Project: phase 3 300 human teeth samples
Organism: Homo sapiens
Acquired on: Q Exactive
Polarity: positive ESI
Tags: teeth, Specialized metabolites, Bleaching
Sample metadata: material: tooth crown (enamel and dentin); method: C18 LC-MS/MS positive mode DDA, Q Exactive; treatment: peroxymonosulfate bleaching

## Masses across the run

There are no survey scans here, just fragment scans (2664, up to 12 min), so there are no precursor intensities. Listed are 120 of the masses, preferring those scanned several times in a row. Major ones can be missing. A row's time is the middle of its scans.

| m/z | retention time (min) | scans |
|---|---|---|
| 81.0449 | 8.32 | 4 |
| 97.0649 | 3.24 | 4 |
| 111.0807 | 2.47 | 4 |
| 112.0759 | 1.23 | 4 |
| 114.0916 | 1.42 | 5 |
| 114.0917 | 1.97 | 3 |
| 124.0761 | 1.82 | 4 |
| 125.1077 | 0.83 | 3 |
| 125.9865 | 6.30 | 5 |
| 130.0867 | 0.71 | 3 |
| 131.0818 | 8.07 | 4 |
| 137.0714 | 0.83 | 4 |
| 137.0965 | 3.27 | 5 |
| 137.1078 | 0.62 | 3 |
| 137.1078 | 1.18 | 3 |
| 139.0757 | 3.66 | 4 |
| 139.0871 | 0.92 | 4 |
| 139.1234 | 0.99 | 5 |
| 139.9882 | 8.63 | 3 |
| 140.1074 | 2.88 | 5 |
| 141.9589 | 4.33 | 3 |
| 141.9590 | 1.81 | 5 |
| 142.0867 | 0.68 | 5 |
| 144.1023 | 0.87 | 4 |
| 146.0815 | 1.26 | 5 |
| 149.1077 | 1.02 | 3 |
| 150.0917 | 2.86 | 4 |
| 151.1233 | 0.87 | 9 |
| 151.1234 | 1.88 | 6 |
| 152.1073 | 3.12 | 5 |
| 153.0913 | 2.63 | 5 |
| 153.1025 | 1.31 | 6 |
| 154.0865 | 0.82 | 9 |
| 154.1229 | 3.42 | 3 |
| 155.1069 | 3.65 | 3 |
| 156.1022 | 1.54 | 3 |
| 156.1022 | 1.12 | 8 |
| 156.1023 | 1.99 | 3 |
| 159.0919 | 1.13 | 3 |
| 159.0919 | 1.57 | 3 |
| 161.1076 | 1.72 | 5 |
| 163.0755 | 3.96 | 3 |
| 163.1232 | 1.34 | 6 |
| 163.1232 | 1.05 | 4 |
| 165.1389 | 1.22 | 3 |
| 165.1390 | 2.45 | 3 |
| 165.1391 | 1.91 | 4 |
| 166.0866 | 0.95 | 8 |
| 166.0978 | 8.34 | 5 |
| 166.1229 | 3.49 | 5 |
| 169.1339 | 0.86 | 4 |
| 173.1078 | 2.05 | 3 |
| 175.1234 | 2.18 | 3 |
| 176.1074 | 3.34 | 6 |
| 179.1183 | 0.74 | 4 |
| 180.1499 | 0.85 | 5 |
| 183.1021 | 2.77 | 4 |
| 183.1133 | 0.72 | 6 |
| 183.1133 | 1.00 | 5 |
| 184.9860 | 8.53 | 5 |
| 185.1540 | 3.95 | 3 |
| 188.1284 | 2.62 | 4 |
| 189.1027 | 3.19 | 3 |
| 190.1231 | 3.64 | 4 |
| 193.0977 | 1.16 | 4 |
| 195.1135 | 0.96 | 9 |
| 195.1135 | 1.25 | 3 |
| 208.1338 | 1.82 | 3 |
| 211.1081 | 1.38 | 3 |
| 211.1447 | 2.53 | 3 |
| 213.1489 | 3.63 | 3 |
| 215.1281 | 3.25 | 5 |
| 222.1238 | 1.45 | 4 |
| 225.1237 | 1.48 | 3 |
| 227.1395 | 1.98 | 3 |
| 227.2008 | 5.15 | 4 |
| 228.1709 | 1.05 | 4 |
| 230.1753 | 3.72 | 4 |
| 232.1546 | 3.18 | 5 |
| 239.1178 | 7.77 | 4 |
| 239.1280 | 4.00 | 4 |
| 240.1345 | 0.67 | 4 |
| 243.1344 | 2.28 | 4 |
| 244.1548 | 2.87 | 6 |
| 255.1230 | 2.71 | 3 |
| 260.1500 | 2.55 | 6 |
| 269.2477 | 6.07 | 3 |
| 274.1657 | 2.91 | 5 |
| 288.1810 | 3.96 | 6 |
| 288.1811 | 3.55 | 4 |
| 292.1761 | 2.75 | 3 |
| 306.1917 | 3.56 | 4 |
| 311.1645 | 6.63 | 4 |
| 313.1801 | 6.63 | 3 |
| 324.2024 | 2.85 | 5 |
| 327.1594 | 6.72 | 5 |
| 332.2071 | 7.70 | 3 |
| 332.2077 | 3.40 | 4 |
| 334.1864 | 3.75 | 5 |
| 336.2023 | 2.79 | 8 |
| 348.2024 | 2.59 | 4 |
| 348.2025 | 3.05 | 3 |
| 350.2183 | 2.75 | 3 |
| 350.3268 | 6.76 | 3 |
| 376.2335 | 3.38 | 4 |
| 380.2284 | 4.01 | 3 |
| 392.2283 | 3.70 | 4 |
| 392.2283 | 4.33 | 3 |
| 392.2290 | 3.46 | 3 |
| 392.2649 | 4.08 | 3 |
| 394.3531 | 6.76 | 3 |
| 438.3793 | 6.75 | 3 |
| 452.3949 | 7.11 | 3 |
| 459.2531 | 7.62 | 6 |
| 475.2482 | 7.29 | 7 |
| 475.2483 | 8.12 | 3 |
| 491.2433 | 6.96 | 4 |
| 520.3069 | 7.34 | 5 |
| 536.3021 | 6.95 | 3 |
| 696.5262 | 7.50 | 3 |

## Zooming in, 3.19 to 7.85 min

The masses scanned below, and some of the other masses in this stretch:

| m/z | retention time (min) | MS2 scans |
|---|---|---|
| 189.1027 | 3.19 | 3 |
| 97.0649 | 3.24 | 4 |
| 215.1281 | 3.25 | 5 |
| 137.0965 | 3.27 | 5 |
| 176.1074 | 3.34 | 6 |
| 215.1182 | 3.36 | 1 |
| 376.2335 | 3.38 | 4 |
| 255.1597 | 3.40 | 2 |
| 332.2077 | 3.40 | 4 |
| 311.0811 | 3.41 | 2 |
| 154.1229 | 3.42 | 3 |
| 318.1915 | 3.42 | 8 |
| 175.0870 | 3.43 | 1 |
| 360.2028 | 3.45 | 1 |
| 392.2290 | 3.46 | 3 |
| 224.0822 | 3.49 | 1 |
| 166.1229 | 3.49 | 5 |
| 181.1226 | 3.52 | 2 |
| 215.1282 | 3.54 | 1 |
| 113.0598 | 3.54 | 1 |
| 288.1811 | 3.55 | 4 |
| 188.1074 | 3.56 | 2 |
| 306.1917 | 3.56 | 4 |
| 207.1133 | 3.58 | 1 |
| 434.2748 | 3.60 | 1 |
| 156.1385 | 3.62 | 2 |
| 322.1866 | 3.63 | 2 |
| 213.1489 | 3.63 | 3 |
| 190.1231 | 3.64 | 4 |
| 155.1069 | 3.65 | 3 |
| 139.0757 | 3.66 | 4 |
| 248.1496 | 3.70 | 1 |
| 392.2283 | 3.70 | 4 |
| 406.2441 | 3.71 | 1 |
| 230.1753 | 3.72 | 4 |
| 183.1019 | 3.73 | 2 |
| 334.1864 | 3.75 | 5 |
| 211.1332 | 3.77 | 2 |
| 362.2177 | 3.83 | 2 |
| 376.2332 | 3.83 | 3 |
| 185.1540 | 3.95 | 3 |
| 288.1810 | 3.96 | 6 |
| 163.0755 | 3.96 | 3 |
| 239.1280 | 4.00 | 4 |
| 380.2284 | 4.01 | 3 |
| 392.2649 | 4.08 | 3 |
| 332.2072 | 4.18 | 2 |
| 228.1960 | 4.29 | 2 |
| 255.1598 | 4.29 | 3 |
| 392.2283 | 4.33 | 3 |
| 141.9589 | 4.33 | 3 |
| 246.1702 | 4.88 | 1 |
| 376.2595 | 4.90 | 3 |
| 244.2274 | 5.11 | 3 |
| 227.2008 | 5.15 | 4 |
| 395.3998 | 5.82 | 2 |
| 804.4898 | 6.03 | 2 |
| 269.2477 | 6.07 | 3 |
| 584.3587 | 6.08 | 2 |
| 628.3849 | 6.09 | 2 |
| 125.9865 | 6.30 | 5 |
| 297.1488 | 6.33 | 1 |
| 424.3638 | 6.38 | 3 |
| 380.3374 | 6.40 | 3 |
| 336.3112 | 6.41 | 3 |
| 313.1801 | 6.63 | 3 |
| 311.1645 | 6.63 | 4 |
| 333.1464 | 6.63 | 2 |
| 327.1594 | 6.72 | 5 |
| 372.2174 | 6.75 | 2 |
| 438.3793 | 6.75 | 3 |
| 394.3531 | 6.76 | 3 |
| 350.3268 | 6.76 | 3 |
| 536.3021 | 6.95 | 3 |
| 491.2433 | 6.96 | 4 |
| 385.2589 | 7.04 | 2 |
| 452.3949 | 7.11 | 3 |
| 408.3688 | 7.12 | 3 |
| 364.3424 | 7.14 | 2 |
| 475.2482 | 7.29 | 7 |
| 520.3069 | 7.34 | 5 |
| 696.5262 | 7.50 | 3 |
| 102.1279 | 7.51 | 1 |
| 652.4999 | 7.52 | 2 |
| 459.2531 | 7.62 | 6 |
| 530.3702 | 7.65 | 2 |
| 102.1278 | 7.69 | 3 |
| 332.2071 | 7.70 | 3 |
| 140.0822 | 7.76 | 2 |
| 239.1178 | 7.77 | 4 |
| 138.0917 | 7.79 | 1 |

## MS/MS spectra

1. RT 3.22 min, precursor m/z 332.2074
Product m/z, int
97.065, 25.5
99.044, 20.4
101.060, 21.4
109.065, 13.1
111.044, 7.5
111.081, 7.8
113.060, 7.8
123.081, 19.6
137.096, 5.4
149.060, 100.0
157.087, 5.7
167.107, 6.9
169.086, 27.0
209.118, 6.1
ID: C16H30NO6+; most likely C16H26O6 as [M+NH4]+. No structure assigned. This scan alone may not settle the call. Confidence 0.80.
Peak assignments: m/z 97.065 C6H9O+; m/z 99.044 C5H7O2+; m/z 101.060 C5H9O2+; m/z 109.065 C7H9O+; m/z 111.044 C6H7O2+; m/z 111.081 C7H11O+; m/z 113.060 C6H9O2+; m/z 137.096 C9H13O+; m/z 149.060 C9H9O2+; m/z 157.087 C8H13O3+; m/z 167.107 C10H15O2+; m/z 169.086 C9H13O3+

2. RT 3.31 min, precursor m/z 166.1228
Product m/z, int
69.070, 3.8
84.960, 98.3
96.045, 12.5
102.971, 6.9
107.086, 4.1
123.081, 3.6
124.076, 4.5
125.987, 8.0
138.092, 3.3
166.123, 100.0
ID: Ion formula probably C10H16NO+.

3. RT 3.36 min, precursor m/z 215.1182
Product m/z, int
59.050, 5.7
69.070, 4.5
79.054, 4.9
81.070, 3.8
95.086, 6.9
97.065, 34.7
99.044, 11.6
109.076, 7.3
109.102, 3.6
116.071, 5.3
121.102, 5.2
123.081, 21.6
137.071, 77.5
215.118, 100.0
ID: [M+H]+ of C13H14N2O; a weak lead is Butrepyrazinone, Cc1nc(Cc2ccccc2)c(=O)[nH]c1C or something close to it. Confidence 0.51.
Peak assignments: m/z 59.050 C3H7O+; m/z 69.070 C5H9+; m/z 79.054 C6H7+; m/z 81.070 C6H9+; m/z 95.086 C7H11+; m/z 97.065 C6H9O+; m/z 109.076 C6H9N2+; m/z 121.102 C9H13+ (C4H2N2O lost); m/z 137.071 C7H9N2O+ (C6H6 lost); m/z 215.118 precursor
Candidates for C13H14N2O [M+H]+, with the chance of each: Butrepyrazinone, Cc1nc(Cc2ccccc2)c(=O)[nH]c1C, p=39%; 5-benzyl-4,6-dimethyl-1H-pyrimidin-2-one, Cc1nc(=O)[nH]c(C)c1Cc1ccccc1, p=4%; other, p=57%

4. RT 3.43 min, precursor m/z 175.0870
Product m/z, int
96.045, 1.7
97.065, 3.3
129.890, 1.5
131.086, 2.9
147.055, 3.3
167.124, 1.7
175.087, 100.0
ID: Ion formula probably C10H11N2O+. Confidence 0.87.
Peak assignments: m/z 96.045 C5H6NO+ (C5H5N lost); m/z 97.065 C6H9O+ (C4H2N2 lost); m/z 147.055 C8H7N2O+ (C2H4 lost); m/z 175.087 precursor

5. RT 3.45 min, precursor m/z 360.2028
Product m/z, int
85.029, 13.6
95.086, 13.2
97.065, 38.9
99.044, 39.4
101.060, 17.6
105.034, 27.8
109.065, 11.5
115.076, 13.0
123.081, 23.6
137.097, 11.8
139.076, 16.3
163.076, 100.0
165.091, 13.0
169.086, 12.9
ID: Ranked ion formulas (unconfirmed): C17H30NO7+, score 0.68. If C17H30NO7+: assigned product ions: 169.086 C9H13O3+, 165.091 C10H13O2+, 163.076 C10H11O2+, 139.076 C8H11O2+, 137.097 C9H13O+, 115.076 C6H11O2+, 109.065 C7H9O+, 105.034 C7H5O+, 101.060 C5H9O2+, 99.044 C5H7O2+, 97.065 C6H9O+, 95.086 C7H11+, 85.029 C4H5O2+.

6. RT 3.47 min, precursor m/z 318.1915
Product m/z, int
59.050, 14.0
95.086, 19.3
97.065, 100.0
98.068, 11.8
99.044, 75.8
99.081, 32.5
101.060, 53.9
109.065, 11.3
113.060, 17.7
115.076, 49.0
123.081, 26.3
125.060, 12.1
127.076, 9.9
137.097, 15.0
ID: C15H28NO6+; most likely C15H24O6 as [M+NH4]+. No structure assigned. Confidence 0.88.
Peak assignments: m/z 59.050 C3H7O+; m/z 95.086 C7H11+; m/z 97.065 C6H9O+; m/z 99.044 C5H7O2+; m/z 99.081 C6H11O+; m/z 101.060 C5H9O2+; m/z 109.065 C7H9O+; m/z 113.060 C6H9O2+; m/z 115.076 C6H11O2+; m/z 125.060 C7H9O2+; m/z 127.076 C7H11O2+; m/z 137.097 C9H13O+
Candidates for C15H24O6 [M+NH4]+, with the chance of each: CC=COC1C(C2COC(C)(C)O2)OC2OC(C)(C)OC21, p=11%; other, p=89%

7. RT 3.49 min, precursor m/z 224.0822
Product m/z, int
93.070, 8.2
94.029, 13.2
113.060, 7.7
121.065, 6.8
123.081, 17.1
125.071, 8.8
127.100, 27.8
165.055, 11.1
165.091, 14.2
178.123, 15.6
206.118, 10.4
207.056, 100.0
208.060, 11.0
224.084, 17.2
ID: [M+H]+ of C13H9N3O, probably phenazine-1-carboxamide, NC(=O)c1cccc2nc3ccccc3nc12. Confidence 0.84. Likely class: Diazanaphthalenes. This scan alone may not settle the call.
Peak assignments: m/z 94.029 C5H4NO+; m/z 207.056 C13H7N2O+ (NH3 lost); m/z 224.084 precursor
Candidates for C13H9N3O [M+H]+, with the chance of each: phenazine-1-carboxamide, NC(=O)c1cccc2nc3ccccc3nc12, p=84%; other, p=16%

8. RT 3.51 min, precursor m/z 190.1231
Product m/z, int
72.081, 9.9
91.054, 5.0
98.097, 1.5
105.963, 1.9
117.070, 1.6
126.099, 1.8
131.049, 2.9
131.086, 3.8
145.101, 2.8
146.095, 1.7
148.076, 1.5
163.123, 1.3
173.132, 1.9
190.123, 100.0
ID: C12H16NO+; most likely C12H15NO as [M+H]+. No structure assigned. Confidence 0.71.
Peak assignments: m/z 72.081 C4H10N+; m/z 91.054 C7H7+ (C5H9NO lost); m/z 98.097 C6H12N+ (C6H4O lost); m/z 117.070 C9H9+ (C3H7NO lost); m/z 131.049 C9H7O+ (C3H9N lost); m/z 131.086 C10H11+ (C2H5NO lost); m/z 145.101 C11H13+ (CH3NO lost); m/z 148.076 C9H10NO+ (C3H6 lost); m/z 190.123 precursor

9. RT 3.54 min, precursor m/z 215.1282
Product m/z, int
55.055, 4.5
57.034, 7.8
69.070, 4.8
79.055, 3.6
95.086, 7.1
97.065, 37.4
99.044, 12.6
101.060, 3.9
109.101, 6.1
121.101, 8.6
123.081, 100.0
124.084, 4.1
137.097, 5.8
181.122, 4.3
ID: C11H19O4+; most likely C11H18O4 as [M+H]+. No structure assigned. Confidence 0.89.
Peak assignments: m/z 55.055 C4H7+; m/z 57.034 C3H5O+; m/z 69.070 C5H9+; m/z 95.086 C7H11+; m/z 97.065 C6H9O+; m/z 99.044 C5H7O2+; m/z 109.101 C8H13+; m/z 121.101 C9H13+ (C2H6O4 lost); m/z 137.097 C9H13O+ (C2H6O3 lost)

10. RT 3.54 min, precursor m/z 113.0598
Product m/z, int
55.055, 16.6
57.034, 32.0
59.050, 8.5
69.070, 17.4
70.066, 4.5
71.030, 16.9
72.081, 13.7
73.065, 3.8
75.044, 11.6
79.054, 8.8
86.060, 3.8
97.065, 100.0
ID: Composition C6H9O2+; not identified further.

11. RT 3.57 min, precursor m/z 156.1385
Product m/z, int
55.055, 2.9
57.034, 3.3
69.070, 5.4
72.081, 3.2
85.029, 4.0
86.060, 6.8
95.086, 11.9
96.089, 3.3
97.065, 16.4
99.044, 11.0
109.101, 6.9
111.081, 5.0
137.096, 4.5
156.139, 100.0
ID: C9H18NO+; most likely C9H17NO as [M+H]+. No structure assigned. Confidence 0.74.
Peak assignments: m/z 55.055 C4H7+; m/z 57.034 C3H5O+ (C6H13N lost); m/z 69.070 C5H9+ (C4H9NO lost); m/z 72.081 C4H10N+ (C5H8O lost); m/z 86.060 C4H8NO+ (C5H10 lost); m/z 95.086 C7H11+ (C2H7NO lost); m/z 97.065 C6H9O+ (C3H9N lost); m/z 109.101 C8H13+ (CH5NO lost); m/z 111.081 C7H11O+ (C2H7N lost); m/z 156.139 precursor

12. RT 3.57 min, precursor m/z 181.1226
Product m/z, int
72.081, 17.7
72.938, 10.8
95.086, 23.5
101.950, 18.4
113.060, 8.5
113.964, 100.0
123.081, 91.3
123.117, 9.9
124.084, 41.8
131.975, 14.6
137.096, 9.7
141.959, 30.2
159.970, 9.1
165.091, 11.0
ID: Composition C11H17O2+; not identified further. This scan alone may not settle the call. Some main peaks are unassigned, so the spectrum may be mixed.

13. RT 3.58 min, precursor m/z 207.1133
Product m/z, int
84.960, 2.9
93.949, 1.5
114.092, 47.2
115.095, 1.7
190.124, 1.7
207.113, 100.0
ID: C11H15N2O2+; most likely C11H14N2O2 as [M+H]+. No structure assigned. Confidence 0.83.
Peak assignments: m/z 114.092 C6H12NO+ (C5H3NO lost); m/z 207.113 precursor

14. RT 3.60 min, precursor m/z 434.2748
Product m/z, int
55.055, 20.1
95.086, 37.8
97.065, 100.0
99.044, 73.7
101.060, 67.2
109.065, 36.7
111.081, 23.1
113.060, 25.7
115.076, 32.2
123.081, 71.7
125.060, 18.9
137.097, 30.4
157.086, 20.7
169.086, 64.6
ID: C21H40NO8+; most likely C21H36O8 as [M+NH4]+. No structure assigned. Confidence 0.88.
Peak assignments: m/z 55.055 C4H7+; m/z 95.086 C7H11+; m/z 97.065 C6H9O+; m/z 99.044 C5H7O2+; m/z 101.060 C5H9O2+; m/z 109.065 C7H9O+; m/z 111.081 C7H11O+; m/z 113.060 C6H9O2+; m/z 115.076 C6H11O2+; m/z 125.060 C7H9O2+; m/z 137.097 C9H13O+; m/z 157.086 C8H13O3+; m/z 169.086 C9H13O3+

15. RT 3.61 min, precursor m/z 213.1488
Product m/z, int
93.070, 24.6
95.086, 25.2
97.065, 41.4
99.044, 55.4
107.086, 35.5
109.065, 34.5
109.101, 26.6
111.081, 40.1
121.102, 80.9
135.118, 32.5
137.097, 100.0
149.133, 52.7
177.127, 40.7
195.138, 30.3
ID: Neutral losses: H2O to 195.138, 2 H2O to 177.127, CH2O2 + H2O to 149.133. Fragments with one fitting formula: 149.133 C11H17+, 137.097 C9H13O+, 135.118 C10H15+, 121.102 C9H13+, 111.081 C7H11O+, 109.101 C8H13+, 109.065 C7H9O+, 107.086 C8H11+, 99.044 C5H7O2+, 97.065 C6H9O+, 95.086 C7H11+, 93.070 C7H9+.

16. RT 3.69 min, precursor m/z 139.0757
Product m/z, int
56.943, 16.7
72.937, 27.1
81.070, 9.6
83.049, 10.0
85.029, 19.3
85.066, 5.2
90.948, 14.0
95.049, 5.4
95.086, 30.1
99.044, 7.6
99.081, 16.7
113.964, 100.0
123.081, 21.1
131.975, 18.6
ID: Composition C8H11O2+; not identified further. This scan alone may not settle the call. Some main peaks are unassigned, so the spectrum may be mixed.

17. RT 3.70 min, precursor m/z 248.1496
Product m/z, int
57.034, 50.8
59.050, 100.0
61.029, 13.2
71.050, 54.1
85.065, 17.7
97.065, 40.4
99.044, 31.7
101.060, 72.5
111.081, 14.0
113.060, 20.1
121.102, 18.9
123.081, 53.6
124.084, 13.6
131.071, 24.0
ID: C11H22NO5+; most likely C11H18O5 as [M+NH4]+. No structure assigned. Confidence 0.89.
Peak assignments: m/z 57.034 C3H5O+; m/z 59.050 C3H7O+; m/z 61.029 C2H5O2+; m/z 71.050 C4H7O+; m/z 85.065 C5H9O+; m/z 97.065 C6H9O+; m/z 99.044 C5H7O2+; m/z 101.060 C5H9O2+; m/z 111.081 C7H11O+; m/z 113.060 C6H9O2+; m/z 121.102 C9H13+; m/z 131.071 C6H11O3+

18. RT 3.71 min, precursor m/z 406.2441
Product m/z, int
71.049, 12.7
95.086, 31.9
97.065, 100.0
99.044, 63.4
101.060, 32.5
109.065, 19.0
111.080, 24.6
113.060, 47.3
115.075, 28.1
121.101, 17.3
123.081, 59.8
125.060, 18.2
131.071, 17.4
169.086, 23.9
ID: C19H36NO8+; most likely C19H32O8 as [M+NH4]+. No structure assigned. Confidence 0.89.
Peak assignments: m/z 71.049 C4H7O+; m/z 95.086 C7H11+; m/z 97.065 C6H9O+; m/z 99.044 C5H7O2+; m/z 101.060 C5H9O2+; m/z 109.065 C7H9O+; m/z 111.080 C7H11O+; m/z 113.060 C6H9O2+; m/z 115.075 C6H11O2+; m/z 121.101 C9H13+; m/z 125.060 C7H9O2+; m/z 131.071 C6H11O3+; m/z 169.086 C9H13O3+

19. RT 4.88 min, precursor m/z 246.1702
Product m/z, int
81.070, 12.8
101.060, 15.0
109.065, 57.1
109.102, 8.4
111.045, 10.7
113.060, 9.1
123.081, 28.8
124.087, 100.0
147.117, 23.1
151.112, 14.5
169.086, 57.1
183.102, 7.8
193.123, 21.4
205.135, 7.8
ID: C12H24NO4+; most likely C12H20O4 as [M+NH4]+. No structure assigned. Confidence 0.97.
Peak assignments: m/z 81.070 C6H9+; m/z 101.060 C5H9O2+; m/z 109.065 C7H9O+; m/z 109.102 C8H13+; m/z 111.045 C6H7O2+; m/z 113.060 C6H9O2+; m/z 147.117 C11H15+; m/z 151.112 C10H15O+; m/z 169.086 C9H13O3+; m/z 183.102 C10H15O3+; m/z 193.123 C12H17O2+ (2 H2O + NH3 lost)

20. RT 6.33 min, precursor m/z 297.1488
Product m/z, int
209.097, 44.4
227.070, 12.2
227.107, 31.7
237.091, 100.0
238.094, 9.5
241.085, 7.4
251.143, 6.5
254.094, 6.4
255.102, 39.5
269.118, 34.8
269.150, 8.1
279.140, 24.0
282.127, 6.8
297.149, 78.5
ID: C19H21O3+; most likely C19H20O3 as [M+H]+. No structure assigned. Confidence 0.84.
Peak assignments: m/z 209.097 C15H13O+ (C4H8O2 lost); m/z 227.070 C14H11O3+ (C5H10 lost); m/z 227.107 C15H15O2+ (C4H6O lost); m/z 237.091 C16H13O2+ (C3H8O lost); m/z 255.102 C16H15O3+ (C3H6 lost); m/z 269.118 C17H17O3+ (C2H4 lost); m/z 297.149 precursor

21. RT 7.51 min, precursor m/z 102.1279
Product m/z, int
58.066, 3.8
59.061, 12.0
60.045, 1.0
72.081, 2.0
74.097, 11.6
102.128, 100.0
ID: Composition C6H16N+; not identified further. Confidence 1.00. Likely class: Organonitrogen compounds.
Peak assignments: m/z 58.066 C3H8N+ (C3H8 lost); m/z 72.081 C4H10N+ (C2H6 lost); m/z 74.097 C4H12N+ (C2H4 lost); m/z 102.128 precursor

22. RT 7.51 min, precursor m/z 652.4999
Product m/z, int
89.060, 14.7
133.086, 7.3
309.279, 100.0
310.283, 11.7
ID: [M+NH4]+ of C34H66O10; a weak lead is CCCCCCCCC=CCCCCCCCC(=O)OCCOCCOCCOCCOCCOCCOCCOCCO or something close to it. Confidence 0.59. Likely class: Fatty Acyls.
Peak assignments: m/z 309.279 C20H37O2+

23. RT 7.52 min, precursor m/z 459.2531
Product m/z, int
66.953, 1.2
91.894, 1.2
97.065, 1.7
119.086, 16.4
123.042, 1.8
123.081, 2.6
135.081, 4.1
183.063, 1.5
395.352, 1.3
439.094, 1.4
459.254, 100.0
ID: Fragments with one fitting formula: 135.081 C9H11O+, 119.086 C9H11+, 97.065 C6H9O+.

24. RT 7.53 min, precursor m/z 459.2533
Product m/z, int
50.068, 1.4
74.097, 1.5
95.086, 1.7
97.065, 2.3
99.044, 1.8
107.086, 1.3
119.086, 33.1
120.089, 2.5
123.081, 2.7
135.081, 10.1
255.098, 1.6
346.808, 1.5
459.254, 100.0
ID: Fragments with one fitting formula: 135.081 C9H11O+, 119.086 C9H11+, 99.044 C5H7O2+, 97.065 C6H9O+, 95.086 C7H11+. Ranked ion formulas (unconfirmed): C22H39N2O6S+, score 0.46.

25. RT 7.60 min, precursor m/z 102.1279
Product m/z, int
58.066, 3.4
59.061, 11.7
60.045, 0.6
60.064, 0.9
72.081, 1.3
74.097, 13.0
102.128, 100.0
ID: [M+H]+ of C6H15N, probably Triethylamine, CCN(CC)CC. Confidence 0.79. Likely class: Organonitrogen compounds.
Peak assignments: m/z 58.066 C3H8N+ (C3H8 lost); m/z 72.081 C4H10N+ (C2H6 lost); m/z 74.097 C4H12N+ (C2H4 lost); m/z 102.128 precursor
Candidates for C6H15N [M+H]+, with the chance of each: Triethylamine, CCN(CC)CC, p=79%; other, p=21%

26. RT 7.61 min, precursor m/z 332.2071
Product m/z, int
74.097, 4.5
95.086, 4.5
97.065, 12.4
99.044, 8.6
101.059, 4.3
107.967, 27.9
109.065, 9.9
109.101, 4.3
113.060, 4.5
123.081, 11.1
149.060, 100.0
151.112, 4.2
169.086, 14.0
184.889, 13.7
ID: Ion formula probably C16H30NO6+. This ion alone may not settle the call. Confidence 0.53.
Peak assignments: m/z 74.097 C4H12N+; m/z 95.086 C7H11+; m/z 97.065 C6H9O+; m/z 99.044 C5H7O2+; m/z 101.059 C5H9O2+; m/z 109.065 C7H9O+; m/z 109.101 C8H13+; m/z 113.060 C6H9O2+; m/z 149.060 C9H9O2+; m/z 151.112 C10H15O+; m/z 169.086 C9H13O3+

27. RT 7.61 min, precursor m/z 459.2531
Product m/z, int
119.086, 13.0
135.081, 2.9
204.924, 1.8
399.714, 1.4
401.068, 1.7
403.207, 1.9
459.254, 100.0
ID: Fragments with one fitting formula: 135.081 C9H11O+, 119.086 C9H11+. Ranked ion formulas (unconfirmed): C30H35O4+, score 0.46.

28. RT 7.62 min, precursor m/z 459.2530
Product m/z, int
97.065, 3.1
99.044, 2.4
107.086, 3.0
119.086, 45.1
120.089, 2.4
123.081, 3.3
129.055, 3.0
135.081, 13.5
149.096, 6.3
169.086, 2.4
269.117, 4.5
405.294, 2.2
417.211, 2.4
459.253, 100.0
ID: Ranked ion formulas (unconfirmed): C30H35O4+, score 0.66; C22H39N2O6S+, score 0.32. If C30H35O4+: assigned ions: 269.117 C17H17O3+, 169.086 C9H13O3+, 149.096 C10H13O+, 135.081 C9H11O+, 129.055 C6H9O3+, 119.086 C9H11+, 107.086 C8H11+, 99.044 C5H7O2+, 97.065 C6H9O+.

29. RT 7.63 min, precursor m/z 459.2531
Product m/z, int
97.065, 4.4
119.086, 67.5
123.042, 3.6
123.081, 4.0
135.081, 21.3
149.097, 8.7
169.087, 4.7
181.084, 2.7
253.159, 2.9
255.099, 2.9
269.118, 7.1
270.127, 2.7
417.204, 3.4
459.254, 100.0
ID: Fragments with one fitting formula: 169.087 C9H13O3+, 149.097 C10H13O+, 135.081 C9H11O+, 119.086 C9H11+, 97.065 C6H9O+.

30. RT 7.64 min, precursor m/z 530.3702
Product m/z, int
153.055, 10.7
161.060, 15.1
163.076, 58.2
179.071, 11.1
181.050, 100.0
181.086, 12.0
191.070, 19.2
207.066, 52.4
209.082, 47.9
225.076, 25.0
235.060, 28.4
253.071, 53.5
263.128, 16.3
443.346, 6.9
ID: C28H52NO8+; most likely C28H48O8 as [M+NH4]+. No structure assigned. Confidence 0.86.
Peak assignments: m/z 153.055 C8H9O3+; m/z 161.060 C10H9O2+; m/z 163.076 C10H11O2+; m/z 179.071 C10H11O3+; m/z 181.050 C9H9O4+; m/z 181.086 C10H13O3+; m/z 207.066 C11H11O4+; m/z 209.082 C11H13O4+; m/z 225.076 C11H13O5+; m/z 253.071 C12H13O6+; m/z 263.128 C15H19O4+

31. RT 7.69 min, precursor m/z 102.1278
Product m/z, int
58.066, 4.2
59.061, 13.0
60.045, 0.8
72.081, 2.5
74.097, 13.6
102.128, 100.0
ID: Tentatively Triethylamine, CCN(CC)CC (C6H15N, [M+H]+). Confidence 0.61. Likely class: Organonitrogen compounds.
Peak assignments: m/z 58.066 C3H8N+ (C3H8 lost); m/z 72.081 C4H10N+ (C2H6 lost); m/z 74.097 C4H12N+ (C2H4 lost); m/z 102.128 precursor
Candidates for C6H15N [M+H]+, with the chance of each: Triethylamine, CCN(CC)CC, p=61%; hexylamine, CCCCCCN, p=3%; other, p=36%

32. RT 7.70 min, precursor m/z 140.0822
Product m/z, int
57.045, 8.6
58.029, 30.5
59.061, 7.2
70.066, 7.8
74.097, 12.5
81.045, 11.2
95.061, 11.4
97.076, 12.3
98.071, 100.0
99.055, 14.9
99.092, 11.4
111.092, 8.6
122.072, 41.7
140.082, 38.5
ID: C6H10N3O+; most likely C6H9N3O as [M+H]+. No structure assigned. Confidence 0.84.
Peak assignments: m/z 57.045 C2H5N2+ (C4H5NO lost); m/z 58.029 C2H4NO+ (C4H6N2 lost); m/z 59.061 C2H7N2+ (C4H3NO lost); m/z 70.066 C4H8N+ (C2H2N2O lost); m/z 81.045 C4H5N2+ (C2H5NO lost); m/z 95.061 C5H7N2+ (CH3NO lost); m/z 97.076 C5H9N2+ (HNCO lost); m/z 98.071 C4H8N3+ (C2H2O lost); m/z 99.055 C4H7N2O+ (C2H3N lost); m/z 122.072 C6H8N3+ (H2O lost); m/z 140.082 precursor

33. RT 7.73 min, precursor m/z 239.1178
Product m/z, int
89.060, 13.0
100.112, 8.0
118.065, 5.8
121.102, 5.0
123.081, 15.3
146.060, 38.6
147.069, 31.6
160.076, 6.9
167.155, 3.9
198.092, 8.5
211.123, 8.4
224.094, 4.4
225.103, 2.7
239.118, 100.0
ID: Ion formula probably C15H15N2O+. This spectrum alone may not be enough to confirm it. Confidence 0.84.
Peak assignments: m/z 118.065 C8H8N+; m/z 146.060 C9H8NO+ (C6H7N lost); m/z 147.069 C9H9NO+•; m/z 160.076 C10H10NO+ (C5H5N lost); m/z 198.092 C13H12NO+ (C2H3N lost); m/z 211.123 C14H15N2+ (CO lost); m/z 224.094 C14H12N2O+•; m/z 225.103 C14H13N2O+ (CH2 lost); m/z 239.118 precursor

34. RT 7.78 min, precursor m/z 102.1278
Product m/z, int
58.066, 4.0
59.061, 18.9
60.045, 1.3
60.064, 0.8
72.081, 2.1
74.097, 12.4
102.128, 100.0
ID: Composition C6H16N+; not identified further.

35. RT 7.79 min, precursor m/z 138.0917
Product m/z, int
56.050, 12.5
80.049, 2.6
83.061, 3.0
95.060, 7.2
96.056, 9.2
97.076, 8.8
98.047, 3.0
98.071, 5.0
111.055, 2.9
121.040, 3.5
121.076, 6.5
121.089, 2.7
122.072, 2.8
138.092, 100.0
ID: Ion formula probably C8H12NO+.

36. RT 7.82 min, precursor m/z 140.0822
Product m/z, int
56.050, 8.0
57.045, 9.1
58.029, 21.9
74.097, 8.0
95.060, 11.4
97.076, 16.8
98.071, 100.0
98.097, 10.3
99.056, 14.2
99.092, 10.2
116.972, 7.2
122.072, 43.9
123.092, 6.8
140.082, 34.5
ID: C6H10N3O+; most likely C6H9N3O as [M+H]+. No structure assigned. Confidence 0.84.
Peak assignments: m/z 56.050 C3H6N+ (C3H4N2O lost); m/z 57.045 C2H5N2+ (C4H5NO lost); m/z 58.029 C2H4NO+ (C4H6N2 lost); m/z 95.060 C5H7N2+ (CH3NO lost); m/z 97.076 C5H9N2+ (HNCO lost); m/z 98.071 C4H8N3+ (C2H2O lost); m/z 99.056 C4H7N2O+ (C2H3N lost); m/z 122.072 C6H8N3+ (H2O lost); m/z 140.082 precursor

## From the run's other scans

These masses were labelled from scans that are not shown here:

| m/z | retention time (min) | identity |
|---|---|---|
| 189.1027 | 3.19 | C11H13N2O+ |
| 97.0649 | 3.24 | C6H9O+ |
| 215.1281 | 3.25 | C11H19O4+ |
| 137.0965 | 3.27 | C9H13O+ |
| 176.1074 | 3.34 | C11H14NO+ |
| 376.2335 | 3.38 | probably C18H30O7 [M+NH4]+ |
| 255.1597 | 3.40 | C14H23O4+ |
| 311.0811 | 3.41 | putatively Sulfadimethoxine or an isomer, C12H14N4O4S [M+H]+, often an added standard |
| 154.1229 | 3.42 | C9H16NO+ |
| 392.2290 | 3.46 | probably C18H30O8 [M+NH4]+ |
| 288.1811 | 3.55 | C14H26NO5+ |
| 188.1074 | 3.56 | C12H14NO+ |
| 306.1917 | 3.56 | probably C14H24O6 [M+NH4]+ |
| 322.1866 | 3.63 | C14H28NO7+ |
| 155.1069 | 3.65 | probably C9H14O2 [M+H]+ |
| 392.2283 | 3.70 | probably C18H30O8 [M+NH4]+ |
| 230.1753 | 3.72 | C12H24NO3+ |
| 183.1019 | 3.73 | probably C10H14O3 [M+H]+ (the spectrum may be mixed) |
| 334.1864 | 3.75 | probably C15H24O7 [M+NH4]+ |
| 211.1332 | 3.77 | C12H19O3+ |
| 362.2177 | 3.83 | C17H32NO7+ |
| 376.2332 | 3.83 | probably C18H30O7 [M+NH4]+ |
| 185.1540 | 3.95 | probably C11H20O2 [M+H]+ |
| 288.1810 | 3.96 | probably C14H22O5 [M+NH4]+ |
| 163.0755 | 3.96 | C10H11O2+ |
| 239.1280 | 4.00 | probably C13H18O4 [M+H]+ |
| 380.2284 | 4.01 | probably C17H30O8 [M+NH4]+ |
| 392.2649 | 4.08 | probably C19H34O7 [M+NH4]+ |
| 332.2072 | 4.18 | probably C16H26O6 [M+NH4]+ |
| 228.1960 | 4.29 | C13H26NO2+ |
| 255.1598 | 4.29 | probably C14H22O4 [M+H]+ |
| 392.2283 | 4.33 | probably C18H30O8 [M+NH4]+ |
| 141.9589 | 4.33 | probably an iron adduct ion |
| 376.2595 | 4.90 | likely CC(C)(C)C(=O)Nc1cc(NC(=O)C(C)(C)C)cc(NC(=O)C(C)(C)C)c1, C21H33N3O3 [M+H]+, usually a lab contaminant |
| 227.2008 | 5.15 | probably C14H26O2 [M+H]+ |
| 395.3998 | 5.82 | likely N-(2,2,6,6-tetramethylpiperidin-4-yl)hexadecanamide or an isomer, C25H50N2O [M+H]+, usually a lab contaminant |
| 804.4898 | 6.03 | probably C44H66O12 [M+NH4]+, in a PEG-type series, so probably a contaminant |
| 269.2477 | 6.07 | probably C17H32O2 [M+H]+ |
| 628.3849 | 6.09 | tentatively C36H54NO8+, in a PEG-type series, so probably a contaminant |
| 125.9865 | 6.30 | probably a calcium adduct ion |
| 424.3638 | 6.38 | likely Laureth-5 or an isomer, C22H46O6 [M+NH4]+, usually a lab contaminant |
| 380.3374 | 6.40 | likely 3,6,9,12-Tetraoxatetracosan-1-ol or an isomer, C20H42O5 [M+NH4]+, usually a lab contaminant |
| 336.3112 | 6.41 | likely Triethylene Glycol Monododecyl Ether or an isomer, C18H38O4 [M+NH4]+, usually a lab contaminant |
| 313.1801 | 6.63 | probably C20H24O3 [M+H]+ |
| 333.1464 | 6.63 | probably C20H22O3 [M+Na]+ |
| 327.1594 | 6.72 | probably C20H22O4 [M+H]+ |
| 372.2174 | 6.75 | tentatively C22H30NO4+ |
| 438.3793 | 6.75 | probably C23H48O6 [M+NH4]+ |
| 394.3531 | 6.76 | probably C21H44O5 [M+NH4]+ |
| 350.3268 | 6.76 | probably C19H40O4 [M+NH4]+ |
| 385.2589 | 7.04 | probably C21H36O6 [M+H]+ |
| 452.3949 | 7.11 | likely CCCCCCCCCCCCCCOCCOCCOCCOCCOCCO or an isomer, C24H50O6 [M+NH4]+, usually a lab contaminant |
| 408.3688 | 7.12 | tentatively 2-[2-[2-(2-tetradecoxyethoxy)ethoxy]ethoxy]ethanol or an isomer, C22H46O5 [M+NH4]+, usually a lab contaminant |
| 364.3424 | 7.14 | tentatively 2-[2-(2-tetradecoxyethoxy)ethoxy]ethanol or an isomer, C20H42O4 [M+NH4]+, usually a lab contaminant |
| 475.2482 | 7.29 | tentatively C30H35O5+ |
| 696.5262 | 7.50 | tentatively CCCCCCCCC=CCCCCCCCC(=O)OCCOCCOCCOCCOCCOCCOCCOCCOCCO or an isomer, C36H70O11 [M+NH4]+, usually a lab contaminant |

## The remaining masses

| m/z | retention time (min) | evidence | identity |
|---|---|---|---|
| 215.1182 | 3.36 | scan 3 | tentatively Butrepyrazinone or an isomer, C13H14N2O [M+H]+ |
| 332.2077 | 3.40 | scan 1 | probably C16H26O6 [M+NH4]+ |
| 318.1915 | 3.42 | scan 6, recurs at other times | probably C15H24O6 [M+NH4]+ (perhaps background, or a peak's tail) |
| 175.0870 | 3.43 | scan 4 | tentatively C10H11N2O+ |
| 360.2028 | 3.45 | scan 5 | not assigned |
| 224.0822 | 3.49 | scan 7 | likely phenazine-1-carboxamide, C13H9N3O [M+H]+ |
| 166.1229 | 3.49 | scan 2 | tentatively C10H16NO+ |
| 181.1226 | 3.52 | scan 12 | probably C11H17O2+ (the spectrum may be mixed) |
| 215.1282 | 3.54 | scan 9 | probably C11H18O4 [M+H]+ |
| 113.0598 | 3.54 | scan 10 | probably C6H9O2+ |
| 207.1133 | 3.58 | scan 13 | probably C11H14N2O2 [M+H]+ |
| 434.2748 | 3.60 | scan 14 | probably C21H36O8 [M+NH4]+ |
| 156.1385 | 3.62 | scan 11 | probably C9H17NO [M+H]+ |
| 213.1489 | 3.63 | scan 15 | not assigned |
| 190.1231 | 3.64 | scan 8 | probably C12H15NO [M+H]+ |
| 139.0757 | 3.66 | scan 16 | probably C8H11O2+ (the spectrum may be mixed) |
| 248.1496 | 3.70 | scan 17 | probably C11H18O5 [M+NH4]+ |
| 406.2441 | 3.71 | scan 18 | probably C19H32O8 [M+NH4]+ |
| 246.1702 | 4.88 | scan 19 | probably C12H20O4 [M+NH4]+ |
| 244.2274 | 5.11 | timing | probably [M+NH4]+ of the molecule that gives 227.2008 (C14H26O2) |
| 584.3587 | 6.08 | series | probably a PEG-type polymer or detergent, in a series 44.026 Da apart in neutral mass |
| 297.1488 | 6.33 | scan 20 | probably C19H20O3 [M+H]+ |
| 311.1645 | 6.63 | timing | probably [M+H]+ of the molecule that gives 333.1464 (C20H22O3) |
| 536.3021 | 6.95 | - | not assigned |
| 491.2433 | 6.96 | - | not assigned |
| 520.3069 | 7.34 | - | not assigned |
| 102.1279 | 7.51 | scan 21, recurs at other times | C6H16N+ (perhaps background, or a peak's tail) |
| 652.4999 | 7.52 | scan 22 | tentatively CCCCCCCCC=CCCCCCCCC(=O)OCCOCCOCCOCCOCCOCCOCCOCCO or an isomer, C34H66O10 [M+NH4]+, usually a lab contaminant |
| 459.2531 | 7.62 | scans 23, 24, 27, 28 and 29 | not assigned |
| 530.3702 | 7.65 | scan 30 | probably C28H48O8 [M+NH4]+ |
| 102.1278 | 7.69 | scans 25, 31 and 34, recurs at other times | likely Triethylamine, C6H15N [M+H]+, usually a lab contaminant (perhaps background, or a peak's tail) |
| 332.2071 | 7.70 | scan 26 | tentatively C16H30NO6+ |
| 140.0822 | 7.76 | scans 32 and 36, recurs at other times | probably C6H9N3O [M+H]+ (perhaps background, or a peak's tail) |
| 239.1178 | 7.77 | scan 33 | tentatively C15H15N2O+ |
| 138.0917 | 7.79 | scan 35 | tentatively C8H12NO+ |

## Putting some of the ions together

- At 5.15 min, 2 masses probably come from one molecule, C14H26O2: 227.2008 [M+H]+ and 244.2274 [M+NH4]+.
- At 6.63 min, 2 masses probably come from one molecule, C20H22O3: 333.1464 [M+Na]+ and 311.1645 [M+H]+.